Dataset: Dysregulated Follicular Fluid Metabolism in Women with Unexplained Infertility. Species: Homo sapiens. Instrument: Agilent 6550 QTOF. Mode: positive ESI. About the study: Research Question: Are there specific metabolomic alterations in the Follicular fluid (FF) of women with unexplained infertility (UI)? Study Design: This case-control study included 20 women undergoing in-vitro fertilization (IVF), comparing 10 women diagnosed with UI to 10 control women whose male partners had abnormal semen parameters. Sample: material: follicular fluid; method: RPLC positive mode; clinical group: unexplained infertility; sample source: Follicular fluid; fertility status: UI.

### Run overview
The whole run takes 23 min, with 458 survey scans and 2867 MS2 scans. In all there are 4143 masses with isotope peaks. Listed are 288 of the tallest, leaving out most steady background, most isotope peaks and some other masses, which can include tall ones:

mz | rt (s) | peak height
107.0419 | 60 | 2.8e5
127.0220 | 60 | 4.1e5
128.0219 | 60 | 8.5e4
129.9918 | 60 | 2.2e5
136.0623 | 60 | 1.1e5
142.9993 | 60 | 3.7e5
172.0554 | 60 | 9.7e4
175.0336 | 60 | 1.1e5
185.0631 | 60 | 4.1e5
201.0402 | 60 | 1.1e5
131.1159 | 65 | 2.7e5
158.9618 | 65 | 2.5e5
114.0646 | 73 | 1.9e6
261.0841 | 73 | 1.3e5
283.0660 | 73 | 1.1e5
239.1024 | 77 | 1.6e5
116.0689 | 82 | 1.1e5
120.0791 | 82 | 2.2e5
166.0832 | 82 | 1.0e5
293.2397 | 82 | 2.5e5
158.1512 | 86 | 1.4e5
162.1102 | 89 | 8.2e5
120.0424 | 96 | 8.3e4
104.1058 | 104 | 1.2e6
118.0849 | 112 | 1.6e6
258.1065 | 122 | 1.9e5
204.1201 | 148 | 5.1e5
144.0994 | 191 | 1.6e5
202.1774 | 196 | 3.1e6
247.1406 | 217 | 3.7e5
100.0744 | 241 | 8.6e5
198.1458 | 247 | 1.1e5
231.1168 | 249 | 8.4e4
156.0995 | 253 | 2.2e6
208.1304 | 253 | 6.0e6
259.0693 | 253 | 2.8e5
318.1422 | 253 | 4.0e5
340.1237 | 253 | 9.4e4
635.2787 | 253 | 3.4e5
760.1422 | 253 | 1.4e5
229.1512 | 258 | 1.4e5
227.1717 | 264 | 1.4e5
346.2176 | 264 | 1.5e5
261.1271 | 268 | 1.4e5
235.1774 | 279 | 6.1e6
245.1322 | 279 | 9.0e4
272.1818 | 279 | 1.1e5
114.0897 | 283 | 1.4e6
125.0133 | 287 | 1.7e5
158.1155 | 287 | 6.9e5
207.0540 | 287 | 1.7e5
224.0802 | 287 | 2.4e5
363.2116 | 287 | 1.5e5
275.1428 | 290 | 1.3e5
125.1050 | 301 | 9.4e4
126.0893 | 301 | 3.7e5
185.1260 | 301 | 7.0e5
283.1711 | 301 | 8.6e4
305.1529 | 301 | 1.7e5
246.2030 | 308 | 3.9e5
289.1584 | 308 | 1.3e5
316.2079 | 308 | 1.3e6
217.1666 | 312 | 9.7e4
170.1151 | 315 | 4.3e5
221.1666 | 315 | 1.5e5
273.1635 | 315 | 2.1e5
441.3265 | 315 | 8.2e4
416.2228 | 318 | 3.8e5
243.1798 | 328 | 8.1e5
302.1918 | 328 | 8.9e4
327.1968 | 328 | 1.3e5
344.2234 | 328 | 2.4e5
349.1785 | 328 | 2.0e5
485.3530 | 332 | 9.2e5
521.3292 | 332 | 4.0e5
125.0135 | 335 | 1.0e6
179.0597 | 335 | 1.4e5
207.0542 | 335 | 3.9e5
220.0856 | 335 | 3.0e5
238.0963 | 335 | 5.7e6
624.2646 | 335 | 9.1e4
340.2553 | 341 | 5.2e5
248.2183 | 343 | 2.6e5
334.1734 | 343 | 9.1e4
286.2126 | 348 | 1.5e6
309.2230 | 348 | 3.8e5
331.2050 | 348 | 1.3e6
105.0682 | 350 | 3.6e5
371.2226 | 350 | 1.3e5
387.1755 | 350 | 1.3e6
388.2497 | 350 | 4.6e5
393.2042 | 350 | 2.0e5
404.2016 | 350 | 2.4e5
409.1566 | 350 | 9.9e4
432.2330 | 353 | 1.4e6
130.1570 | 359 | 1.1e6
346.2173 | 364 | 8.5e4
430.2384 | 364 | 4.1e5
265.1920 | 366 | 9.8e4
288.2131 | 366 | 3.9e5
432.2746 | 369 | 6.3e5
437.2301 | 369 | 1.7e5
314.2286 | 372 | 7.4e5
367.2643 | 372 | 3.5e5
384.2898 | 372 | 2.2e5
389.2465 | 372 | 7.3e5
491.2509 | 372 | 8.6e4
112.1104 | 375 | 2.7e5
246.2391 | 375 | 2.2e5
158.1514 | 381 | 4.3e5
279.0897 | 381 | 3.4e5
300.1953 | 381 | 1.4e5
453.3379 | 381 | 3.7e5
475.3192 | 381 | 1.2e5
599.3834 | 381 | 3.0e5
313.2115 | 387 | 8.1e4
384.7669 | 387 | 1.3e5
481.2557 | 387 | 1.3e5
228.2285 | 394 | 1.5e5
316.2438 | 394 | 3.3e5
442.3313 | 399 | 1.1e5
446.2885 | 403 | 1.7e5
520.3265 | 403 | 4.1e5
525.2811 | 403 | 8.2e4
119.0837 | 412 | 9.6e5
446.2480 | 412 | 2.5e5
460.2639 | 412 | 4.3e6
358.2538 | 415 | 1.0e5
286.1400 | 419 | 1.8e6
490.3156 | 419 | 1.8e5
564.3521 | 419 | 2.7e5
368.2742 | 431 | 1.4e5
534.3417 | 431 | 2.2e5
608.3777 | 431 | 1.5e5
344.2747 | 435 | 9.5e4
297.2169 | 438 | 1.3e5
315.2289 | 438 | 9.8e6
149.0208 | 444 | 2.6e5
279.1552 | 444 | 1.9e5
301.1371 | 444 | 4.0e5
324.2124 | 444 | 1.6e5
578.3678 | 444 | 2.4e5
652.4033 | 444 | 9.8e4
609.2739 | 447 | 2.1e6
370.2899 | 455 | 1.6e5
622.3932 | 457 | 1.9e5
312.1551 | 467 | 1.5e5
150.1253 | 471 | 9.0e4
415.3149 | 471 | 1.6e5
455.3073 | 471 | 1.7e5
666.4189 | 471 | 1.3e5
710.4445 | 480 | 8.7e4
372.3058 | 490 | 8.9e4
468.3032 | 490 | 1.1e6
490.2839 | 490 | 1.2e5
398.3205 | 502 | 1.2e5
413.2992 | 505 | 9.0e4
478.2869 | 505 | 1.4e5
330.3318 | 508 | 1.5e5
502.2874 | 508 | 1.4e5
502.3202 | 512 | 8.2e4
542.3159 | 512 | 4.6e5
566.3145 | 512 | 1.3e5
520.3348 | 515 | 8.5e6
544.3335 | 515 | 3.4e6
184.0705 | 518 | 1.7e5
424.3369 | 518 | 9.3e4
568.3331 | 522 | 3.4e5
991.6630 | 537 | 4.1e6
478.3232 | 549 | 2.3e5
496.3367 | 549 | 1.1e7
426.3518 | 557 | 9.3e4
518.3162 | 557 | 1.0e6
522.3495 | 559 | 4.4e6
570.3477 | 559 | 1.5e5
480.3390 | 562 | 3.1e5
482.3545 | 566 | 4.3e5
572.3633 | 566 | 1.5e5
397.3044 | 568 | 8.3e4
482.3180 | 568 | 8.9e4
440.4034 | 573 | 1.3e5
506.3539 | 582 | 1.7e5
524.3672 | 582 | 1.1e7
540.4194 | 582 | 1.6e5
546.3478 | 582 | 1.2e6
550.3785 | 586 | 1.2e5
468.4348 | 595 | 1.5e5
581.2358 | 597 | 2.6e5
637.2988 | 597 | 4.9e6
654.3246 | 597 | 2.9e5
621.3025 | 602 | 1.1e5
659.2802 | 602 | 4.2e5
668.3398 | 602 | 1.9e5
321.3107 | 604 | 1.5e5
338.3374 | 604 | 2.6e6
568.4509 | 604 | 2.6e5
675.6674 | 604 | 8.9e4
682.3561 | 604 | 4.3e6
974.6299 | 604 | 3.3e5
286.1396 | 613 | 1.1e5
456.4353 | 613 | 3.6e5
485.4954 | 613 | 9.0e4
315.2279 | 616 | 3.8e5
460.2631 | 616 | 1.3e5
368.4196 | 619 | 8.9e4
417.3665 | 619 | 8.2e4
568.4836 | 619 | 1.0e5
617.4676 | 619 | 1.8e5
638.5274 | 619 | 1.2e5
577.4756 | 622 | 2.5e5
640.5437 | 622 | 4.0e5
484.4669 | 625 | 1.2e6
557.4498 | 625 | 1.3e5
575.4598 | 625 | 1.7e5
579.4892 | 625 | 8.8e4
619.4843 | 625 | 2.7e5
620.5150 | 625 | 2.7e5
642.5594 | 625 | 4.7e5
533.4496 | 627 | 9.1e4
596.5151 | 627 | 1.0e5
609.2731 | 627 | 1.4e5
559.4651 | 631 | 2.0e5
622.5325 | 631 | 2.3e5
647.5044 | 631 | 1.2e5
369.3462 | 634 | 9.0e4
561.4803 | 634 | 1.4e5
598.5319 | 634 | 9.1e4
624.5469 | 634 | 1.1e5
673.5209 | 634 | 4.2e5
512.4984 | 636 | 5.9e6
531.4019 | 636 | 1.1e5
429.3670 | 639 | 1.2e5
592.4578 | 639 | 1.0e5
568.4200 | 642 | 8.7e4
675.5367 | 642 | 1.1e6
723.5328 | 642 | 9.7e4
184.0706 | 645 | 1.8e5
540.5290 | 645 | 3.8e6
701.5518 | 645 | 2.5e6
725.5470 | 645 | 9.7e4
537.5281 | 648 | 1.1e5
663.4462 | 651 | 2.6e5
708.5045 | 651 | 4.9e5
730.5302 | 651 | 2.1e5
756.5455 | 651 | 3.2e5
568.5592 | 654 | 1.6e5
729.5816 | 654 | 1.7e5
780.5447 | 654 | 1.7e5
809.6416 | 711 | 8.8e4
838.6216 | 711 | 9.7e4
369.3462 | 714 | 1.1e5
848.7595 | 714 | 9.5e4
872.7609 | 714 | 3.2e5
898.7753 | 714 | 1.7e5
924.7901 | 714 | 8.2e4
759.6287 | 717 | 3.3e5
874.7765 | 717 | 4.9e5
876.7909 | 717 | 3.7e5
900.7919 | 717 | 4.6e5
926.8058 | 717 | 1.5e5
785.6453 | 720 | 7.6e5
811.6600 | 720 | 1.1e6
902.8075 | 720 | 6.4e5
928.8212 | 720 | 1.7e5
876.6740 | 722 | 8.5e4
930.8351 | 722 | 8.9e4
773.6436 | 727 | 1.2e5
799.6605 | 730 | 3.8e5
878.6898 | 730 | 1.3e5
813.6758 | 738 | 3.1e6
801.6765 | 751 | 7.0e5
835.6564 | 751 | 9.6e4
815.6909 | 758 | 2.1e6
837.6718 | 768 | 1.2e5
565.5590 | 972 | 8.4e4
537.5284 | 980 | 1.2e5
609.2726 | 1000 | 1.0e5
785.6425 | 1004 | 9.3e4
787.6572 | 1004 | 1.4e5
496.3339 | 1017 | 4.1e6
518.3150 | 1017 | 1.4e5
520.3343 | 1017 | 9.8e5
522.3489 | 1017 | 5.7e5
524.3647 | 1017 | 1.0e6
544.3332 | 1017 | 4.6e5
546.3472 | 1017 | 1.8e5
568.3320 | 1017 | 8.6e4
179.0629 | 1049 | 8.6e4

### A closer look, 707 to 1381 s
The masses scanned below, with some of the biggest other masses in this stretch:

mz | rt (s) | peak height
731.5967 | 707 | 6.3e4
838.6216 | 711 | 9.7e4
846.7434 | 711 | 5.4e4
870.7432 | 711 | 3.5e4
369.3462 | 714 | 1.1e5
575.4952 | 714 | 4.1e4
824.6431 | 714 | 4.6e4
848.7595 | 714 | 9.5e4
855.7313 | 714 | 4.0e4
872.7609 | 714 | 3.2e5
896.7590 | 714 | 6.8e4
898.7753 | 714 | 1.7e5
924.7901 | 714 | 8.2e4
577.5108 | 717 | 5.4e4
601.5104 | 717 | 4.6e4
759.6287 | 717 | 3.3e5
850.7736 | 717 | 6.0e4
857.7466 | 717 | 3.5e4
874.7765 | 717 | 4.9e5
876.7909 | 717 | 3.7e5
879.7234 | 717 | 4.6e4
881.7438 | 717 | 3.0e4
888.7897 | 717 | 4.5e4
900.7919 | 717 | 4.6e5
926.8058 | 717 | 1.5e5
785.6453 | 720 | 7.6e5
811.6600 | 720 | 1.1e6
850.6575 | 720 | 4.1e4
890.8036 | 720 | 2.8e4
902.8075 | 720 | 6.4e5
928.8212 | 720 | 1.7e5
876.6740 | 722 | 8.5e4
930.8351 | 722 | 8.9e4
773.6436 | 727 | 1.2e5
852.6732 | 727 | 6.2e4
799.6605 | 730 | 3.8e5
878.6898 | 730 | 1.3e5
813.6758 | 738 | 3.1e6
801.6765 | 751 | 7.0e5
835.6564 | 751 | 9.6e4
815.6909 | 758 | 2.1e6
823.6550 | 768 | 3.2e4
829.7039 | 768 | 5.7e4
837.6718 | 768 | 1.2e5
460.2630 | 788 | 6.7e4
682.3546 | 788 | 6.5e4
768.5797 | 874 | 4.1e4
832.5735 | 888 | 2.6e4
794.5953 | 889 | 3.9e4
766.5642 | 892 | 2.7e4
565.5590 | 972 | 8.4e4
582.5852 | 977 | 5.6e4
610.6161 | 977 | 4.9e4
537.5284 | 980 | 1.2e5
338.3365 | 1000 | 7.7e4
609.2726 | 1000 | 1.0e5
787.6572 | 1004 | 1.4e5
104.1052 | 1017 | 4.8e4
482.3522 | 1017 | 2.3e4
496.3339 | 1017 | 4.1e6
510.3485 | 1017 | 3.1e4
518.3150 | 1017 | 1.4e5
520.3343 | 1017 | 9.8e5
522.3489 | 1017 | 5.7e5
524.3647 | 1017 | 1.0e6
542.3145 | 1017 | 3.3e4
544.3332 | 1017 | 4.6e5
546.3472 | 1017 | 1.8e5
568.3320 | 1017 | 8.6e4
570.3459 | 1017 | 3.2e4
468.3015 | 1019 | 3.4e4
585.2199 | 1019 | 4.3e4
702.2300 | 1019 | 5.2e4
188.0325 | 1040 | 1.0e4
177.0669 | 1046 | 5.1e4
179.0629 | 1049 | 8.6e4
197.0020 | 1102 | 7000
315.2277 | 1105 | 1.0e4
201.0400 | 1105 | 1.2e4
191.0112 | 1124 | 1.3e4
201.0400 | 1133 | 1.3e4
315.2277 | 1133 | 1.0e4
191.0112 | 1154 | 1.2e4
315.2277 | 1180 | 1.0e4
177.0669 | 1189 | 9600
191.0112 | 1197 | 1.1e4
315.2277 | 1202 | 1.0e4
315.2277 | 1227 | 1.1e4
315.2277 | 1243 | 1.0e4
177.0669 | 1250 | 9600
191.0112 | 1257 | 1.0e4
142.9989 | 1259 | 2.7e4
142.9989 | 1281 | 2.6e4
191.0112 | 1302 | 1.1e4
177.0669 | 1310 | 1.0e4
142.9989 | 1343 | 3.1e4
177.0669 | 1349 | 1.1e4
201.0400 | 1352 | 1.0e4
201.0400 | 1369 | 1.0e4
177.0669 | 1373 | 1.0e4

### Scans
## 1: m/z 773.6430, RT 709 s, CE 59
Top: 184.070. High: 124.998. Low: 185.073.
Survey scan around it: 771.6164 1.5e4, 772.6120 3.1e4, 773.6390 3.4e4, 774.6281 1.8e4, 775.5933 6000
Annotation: Tentative composition C44H90N2O6P+. This scan alone may not settle the call.

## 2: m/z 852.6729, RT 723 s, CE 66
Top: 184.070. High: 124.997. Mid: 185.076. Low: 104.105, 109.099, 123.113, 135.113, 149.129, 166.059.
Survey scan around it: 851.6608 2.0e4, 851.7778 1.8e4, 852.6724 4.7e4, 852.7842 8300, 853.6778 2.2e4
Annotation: Tentative composition C50H93NO7P+. What was isolated is the M+2 isotope of that ion.

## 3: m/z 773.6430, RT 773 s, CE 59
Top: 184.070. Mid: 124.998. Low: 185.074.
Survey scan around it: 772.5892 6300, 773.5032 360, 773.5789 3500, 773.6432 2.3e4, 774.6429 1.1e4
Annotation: Composition C44H90N2O6P+; not identified further. This scan alone may not settle the call.

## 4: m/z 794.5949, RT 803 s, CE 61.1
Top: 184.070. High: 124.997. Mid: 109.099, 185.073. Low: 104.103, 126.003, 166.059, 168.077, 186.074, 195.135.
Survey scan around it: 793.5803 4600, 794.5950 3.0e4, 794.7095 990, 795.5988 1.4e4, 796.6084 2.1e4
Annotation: Tentative composition C46H85NO7P+. Class: Glycerophospholipids. This scan alone may not settle the call.
Peaks:
109.099: C8H13+

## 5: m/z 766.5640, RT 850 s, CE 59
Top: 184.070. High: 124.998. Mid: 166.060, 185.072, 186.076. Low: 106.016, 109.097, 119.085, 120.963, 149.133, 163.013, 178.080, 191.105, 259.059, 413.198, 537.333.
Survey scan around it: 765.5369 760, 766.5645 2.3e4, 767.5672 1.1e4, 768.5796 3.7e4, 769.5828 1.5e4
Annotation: Composition C44H81NO7P+; not identified further.

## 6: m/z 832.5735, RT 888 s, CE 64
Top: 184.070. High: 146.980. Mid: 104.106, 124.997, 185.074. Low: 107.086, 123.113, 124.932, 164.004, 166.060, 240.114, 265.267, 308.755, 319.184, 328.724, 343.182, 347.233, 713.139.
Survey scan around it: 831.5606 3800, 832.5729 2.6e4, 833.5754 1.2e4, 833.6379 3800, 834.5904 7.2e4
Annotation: Tentative composition C46H84NNaO8P+. This ion alone may not settle the call.
Peaks:
104.106: C5H14NO+
146.980: C2H5NaO4P+

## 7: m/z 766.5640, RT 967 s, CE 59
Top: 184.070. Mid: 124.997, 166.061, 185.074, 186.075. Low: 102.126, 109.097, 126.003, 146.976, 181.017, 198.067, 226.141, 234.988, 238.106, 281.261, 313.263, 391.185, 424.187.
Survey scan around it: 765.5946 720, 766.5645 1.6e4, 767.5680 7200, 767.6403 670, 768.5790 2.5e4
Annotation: Composition C44H81NO7P+; not identified further. This scan alone may not settle the call.

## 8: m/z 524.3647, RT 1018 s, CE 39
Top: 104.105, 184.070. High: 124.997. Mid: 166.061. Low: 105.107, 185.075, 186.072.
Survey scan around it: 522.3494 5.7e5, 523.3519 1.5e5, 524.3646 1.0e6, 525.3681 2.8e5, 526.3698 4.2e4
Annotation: Composition C26H55NO7P+; not identified further. This scan alone may not settle the call.

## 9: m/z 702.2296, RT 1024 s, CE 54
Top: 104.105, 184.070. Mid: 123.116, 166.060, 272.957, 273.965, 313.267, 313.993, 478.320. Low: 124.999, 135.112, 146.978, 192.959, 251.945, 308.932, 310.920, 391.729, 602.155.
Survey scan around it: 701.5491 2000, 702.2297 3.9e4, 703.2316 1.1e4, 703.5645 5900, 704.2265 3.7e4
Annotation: By mass alone: 123.116 C9H15+, 104.105 C5H14NO+. Possible markers: 104.105 (choline).

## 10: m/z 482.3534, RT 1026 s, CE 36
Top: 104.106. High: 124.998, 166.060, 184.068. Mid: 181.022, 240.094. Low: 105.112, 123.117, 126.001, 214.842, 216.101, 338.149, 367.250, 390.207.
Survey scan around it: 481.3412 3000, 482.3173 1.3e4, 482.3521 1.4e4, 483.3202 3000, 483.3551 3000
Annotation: Probably LPC O-16:0, C24H52NO6P, as [M+H]+.
Peaks:
104.106: C5H14NO+
124.998: C2H6O4P+
166.060: C9H10O3+•

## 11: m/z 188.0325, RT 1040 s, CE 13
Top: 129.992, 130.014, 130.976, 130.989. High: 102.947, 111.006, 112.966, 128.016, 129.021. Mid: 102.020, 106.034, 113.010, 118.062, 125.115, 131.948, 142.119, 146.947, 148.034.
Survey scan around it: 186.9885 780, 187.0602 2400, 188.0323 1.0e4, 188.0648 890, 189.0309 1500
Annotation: Not annotated.

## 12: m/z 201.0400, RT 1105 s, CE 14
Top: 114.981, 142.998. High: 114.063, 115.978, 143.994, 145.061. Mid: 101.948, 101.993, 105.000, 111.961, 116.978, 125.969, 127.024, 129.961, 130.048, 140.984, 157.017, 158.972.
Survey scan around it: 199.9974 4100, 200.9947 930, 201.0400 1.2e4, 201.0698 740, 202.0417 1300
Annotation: Unassigned.

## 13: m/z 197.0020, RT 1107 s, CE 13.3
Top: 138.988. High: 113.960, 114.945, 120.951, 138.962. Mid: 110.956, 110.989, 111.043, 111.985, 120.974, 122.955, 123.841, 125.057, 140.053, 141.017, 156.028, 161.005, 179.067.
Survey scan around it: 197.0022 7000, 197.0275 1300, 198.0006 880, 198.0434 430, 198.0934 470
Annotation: Not annotated.

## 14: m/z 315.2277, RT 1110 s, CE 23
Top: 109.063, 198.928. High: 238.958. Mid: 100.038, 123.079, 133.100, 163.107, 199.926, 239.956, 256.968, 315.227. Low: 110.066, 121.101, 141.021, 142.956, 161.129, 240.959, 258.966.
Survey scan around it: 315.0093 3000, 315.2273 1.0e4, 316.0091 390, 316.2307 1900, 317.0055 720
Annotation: Likely progesterone, CC(=O)C1CCC2C3CCC4=CC(=O)CCC4(C)C3CCC12C (C21H30O2, [M+H]+). Some main peaks are unassigned, so the spectrum may be mixed.

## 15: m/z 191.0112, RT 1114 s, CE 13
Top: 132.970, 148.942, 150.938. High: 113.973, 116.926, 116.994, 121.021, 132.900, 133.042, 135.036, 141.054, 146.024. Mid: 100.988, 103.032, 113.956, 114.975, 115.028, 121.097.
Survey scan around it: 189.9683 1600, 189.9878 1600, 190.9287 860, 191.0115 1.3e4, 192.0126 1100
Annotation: Unknown.

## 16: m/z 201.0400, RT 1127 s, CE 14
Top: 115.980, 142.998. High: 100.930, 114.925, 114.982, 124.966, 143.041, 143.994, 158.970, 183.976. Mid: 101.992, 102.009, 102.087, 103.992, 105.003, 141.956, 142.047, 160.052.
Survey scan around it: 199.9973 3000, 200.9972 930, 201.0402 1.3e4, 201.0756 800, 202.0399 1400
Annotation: Unknown.

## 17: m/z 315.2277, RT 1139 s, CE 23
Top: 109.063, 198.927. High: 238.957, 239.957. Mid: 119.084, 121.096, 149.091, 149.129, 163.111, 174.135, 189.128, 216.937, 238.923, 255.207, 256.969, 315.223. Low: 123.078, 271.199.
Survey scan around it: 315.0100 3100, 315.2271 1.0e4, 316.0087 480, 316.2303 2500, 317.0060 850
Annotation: By mass alone: 163.111 C11H15O+, 149.091 C5H13N2O3+, 121.096 C4H13N2O2+, 119.084 C9H11+.

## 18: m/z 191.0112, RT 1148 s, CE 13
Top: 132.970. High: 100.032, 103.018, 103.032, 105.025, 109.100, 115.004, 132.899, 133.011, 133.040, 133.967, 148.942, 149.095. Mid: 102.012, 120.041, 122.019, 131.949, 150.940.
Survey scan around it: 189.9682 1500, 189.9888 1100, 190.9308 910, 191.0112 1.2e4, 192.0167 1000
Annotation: Not annotated.

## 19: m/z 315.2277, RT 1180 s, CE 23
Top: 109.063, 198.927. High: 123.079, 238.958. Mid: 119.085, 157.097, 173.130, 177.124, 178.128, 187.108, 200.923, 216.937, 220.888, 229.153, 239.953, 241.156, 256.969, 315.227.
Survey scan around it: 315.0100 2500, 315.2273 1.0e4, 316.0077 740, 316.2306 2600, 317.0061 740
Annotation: Likely progesterone, CC(=O)C1CCC2C3CCC4=CC(=O)CCC4(C)C3CCC12C (C21H30O2, [M+H]+). Some main peaks are unassigned, so the spectrum may be mixed.

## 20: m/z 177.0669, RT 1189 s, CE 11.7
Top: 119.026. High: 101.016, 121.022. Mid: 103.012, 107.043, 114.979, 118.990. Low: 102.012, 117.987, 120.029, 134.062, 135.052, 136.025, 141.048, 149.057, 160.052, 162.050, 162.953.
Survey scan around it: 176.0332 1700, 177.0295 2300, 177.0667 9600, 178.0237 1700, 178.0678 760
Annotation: Candidate ion formulas, none certain: C6H13N2O2S+, score 0.13.

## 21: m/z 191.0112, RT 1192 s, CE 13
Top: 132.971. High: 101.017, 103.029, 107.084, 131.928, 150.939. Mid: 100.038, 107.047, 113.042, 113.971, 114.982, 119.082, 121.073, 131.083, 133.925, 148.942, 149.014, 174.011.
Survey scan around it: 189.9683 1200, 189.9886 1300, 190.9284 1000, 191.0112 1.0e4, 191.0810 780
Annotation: By mass alone: 100.038 C4H6NO2+.

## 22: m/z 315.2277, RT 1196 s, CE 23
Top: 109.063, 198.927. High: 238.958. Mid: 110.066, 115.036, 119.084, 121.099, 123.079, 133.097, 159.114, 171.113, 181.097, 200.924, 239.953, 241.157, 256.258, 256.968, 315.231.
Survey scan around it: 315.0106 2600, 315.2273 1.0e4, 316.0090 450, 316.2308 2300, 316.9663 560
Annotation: By mass alone: 119.084 C9H11+.

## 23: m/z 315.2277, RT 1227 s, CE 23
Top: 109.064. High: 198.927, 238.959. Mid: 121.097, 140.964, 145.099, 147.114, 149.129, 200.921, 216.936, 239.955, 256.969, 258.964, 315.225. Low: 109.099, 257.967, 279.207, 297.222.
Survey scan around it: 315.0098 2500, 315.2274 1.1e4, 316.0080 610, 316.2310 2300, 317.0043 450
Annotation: Tentative composition C19H32NaO2+. This scan alone may not settle the call.
Peaks:
109.064: C7H9O+
315.225: C19H32NaO2+ (precursor)

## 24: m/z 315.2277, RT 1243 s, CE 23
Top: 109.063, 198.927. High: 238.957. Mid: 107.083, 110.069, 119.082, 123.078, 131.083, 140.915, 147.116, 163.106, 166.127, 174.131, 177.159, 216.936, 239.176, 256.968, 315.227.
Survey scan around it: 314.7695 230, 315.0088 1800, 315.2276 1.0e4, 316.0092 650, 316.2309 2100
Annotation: Likely progesterone, CC(=O)C1CCC2C3CCC4=CC(=O)CCC4(C)C3CCC12C (C21H30O2, [M+H]+). Some main peaks are unassigned, so the spectrum may be mixed.

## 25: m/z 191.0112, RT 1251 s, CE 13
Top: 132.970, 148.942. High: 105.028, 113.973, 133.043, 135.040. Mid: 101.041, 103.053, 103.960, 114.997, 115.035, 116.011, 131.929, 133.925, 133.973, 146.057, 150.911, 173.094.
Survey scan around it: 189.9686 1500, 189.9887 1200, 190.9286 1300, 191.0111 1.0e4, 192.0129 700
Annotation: Unknown.

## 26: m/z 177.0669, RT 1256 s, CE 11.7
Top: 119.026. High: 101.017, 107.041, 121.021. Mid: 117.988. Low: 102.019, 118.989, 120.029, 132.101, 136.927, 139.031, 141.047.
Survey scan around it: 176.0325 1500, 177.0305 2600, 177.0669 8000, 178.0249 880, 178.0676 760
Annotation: Candidate ion formulas, none certain: C6H13N2O2S+, score 0.11.

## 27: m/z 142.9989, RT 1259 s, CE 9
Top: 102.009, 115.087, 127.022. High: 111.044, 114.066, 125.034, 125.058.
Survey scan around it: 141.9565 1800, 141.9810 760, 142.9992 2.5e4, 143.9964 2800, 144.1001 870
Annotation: No confident match or formula.

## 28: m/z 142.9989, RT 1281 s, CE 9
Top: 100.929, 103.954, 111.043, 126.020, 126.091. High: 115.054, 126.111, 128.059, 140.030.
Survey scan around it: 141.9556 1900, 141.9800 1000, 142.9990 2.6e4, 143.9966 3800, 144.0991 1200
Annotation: No confident match or formula.

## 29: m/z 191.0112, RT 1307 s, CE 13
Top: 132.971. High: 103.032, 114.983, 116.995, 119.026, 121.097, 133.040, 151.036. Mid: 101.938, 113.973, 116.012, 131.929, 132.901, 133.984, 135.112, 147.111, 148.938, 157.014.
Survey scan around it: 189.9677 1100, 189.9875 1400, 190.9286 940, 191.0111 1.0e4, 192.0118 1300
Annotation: No annotation.

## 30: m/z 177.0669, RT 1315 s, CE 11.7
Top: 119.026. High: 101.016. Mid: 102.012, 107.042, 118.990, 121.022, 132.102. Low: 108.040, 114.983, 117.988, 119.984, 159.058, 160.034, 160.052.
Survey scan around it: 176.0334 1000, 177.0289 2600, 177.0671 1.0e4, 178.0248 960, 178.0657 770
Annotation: Candidate ion formulas, none certain: C6H13N2O2S+, score 0.42.

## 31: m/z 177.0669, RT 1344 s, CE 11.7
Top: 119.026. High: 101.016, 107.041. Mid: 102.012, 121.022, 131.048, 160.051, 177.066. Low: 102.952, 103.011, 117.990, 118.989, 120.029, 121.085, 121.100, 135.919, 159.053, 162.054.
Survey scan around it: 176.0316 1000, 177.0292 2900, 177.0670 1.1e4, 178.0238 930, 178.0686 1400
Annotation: Candidate ion formulas, none certain: C6H13N2O2S+, score 0.46.

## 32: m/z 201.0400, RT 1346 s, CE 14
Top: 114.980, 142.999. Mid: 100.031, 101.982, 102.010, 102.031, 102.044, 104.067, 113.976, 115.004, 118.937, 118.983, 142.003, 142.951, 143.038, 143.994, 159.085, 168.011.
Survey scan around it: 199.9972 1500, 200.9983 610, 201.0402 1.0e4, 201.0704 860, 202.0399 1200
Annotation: No confident match or formula.

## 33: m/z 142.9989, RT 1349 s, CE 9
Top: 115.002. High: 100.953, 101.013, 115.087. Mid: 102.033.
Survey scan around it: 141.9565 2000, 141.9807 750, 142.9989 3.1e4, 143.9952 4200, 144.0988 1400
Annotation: Neutral losses: C3H6 to 100.953. By mass alone: 115.002 C4H3O4+.

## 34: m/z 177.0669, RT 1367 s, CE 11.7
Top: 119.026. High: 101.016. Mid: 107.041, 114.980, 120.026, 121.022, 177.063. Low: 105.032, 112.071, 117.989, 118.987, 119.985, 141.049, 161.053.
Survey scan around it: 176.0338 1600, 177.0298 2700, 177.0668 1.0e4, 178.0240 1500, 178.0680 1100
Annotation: Candidate ion formulas, none certain: C6H13N2O2S+, score 0.10.

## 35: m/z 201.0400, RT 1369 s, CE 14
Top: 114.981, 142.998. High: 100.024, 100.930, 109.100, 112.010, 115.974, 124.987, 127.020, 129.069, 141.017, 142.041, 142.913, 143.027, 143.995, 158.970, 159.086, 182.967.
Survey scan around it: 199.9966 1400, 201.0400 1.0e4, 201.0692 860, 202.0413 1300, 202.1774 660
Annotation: Unassigned.

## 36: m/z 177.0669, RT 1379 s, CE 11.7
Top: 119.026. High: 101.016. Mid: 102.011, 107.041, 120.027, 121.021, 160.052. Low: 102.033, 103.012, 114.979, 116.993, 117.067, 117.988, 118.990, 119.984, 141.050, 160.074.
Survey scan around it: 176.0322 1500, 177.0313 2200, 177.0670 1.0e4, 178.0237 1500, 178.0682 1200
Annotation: Candidate ion formulas, none certain: C6H13N2O2S+, score 0.12.

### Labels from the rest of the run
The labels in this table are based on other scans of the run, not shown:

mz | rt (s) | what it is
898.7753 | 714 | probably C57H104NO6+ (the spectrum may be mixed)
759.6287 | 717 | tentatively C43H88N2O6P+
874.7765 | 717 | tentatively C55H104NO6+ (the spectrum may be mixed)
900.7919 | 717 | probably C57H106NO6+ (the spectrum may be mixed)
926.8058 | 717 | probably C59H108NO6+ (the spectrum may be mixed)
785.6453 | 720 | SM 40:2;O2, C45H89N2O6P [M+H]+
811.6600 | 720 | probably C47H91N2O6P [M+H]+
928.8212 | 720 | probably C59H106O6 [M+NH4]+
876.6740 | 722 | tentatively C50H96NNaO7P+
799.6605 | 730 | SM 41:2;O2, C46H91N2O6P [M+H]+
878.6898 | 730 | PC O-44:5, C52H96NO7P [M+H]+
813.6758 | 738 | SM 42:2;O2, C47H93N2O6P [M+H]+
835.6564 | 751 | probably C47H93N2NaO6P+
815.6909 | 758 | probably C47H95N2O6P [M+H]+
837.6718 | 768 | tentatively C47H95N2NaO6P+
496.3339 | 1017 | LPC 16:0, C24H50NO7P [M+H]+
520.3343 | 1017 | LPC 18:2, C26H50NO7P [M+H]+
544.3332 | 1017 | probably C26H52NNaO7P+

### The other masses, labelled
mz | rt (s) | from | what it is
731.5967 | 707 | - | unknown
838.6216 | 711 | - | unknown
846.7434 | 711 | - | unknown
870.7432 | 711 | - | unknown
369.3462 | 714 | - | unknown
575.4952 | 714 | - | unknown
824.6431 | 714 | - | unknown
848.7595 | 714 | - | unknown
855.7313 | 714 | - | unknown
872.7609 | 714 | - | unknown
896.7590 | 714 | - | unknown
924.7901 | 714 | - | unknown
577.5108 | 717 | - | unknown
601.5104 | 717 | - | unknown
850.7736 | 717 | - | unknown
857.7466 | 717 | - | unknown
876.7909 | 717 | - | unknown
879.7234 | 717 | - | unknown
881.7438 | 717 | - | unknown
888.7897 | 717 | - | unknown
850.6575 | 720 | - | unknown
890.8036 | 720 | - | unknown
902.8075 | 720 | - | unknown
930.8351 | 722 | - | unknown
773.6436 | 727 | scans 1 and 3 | tentatively C44H90N2O6P+
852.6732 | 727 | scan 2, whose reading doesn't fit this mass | unknown
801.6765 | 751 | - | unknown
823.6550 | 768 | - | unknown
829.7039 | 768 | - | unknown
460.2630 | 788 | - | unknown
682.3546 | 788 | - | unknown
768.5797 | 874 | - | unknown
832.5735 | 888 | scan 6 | tentatively C46H84NNaO8P+
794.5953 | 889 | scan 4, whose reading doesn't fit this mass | unknown
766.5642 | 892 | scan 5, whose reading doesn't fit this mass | unknown
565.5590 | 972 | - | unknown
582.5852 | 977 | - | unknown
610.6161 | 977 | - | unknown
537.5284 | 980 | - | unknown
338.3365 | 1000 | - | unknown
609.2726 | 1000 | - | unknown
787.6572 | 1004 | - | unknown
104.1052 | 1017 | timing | probably an in-source fragment of the molecule that gives 524.3647 (C26H54NO7P)
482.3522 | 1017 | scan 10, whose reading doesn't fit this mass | unknown
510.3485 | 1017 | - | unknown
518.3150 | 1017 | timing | probably [M+Na]+ of the molecule that gives 496.3339 (LPC 16:0)
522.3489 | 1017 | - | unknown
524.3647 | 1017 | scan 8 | probably C26H55NO7P+, which with 546.3472, 568.3320 and 104.1052 fits [M+H]+ of C26H54NO7P
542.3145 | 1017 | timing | probably [M+Na]+ of the molecule that gives 520.3343 (LPC 18:2)
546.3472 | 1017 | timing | probably [M+Na]+ of the molecule that gives 524.3647 (C26H54NO7P)
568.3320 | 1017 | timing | probably [M+2Na-H]+ of the molecule that gives 524.3647 (C26H54NO7P)
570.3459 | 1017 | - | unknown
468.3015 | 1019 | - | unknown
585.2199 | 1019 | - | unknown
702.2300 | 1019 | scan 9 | unknown
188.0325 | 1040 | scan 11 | unknown
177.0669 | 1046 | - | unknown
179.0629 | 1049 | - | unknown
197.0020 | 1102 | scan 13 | unknown
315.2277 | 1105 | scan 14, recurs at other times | likely progesterone, C21H30O2 [M+H]+ (the spectrum may be mixed) (perhaps background, or a peak's tail)
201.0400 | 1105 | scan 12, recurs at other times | unknown (perhaps background, or a peak's tail)
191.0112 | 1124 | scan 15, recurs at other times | unknown (perhaps background, or a peak's tail)
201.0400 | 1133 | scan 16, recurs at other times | unknown (perhaps background, or a peak's tail)
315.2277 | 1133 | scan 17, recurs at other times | unknown (perhaps background, or a peak's tail)
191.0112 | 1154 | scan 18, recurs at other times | unknown (perhaps background, or a peak's tail)
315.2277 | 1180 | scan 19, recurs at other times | likely progesterone, C21H30O2 [M+H]+ (the spectrum may be mixed) (perhaps background, or a peak's tail)
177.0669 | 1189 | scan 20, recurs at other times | unknown (perhaps background, or a peak's tail)
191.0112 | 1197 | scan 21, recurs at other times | unknown (perhaps background, or a peak's tail)
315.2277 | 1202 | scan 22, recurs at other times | unknown (perhaps background, or a peak's tail)
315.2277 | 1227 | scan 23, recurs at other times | tentatively C19H32NaO2+ (perhaps background, or a peak's tail)
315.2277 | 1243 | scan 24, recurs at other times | likely progesterone, C21H30O2 [M+H]+ (the spectrum may be mixed) (perhaps background, or a peak's tail)
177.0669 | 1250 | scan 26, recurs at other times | unknown (perhaps background, or a peak's tail)
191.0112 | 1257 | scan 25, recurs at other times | unknown (perhaps background, or a peak's tail)
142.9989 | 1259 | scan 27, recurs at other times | unknown (perhaps background, or a peak's tail)
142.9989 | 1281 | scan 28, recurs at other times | unknown (perhaps background, or a peak's tail)
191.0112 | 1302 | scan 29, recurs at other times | unknown (perhaps background, or a peak's tail)
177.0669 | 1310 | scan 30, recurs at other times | unknown (perhaps background, or a peak's tail)
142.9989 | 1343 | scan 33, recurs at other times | unknown (perhaps background, or a peak's tail)
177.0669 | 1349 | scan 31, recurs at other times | unknown (perhaps background, or a peak's tail)
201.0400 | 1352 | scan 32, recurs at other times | unknown (perhaps background, or a peak's tail)
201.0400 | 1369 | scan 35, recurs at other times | unknown (perhaps background, or a peak's tail)
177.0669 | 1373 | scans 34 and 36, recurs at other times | unknown (perhaps background, or a peak's tail)

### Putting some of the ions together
- At 1017 s, 2 masses probably come from one molecule, LPC 16:0 (C24H50NO7P): 496.3339 [M+H]+ and 518.3150 [M+Na]+.
- At 1017 s, 2 masses probably come from one molecule, LPC 18:2 (C26H50NO7P): 520.3343 [M+H]+ and 542.3145 [M+Na]+.
- At 1017 s, 4 masses probably come from one molecule, C26H54NO7P: 524.3647 [M+H]+, 546.3472 [M+Na]+, 568.3320 [M+2Na-H]+ and 104.1052 fragment.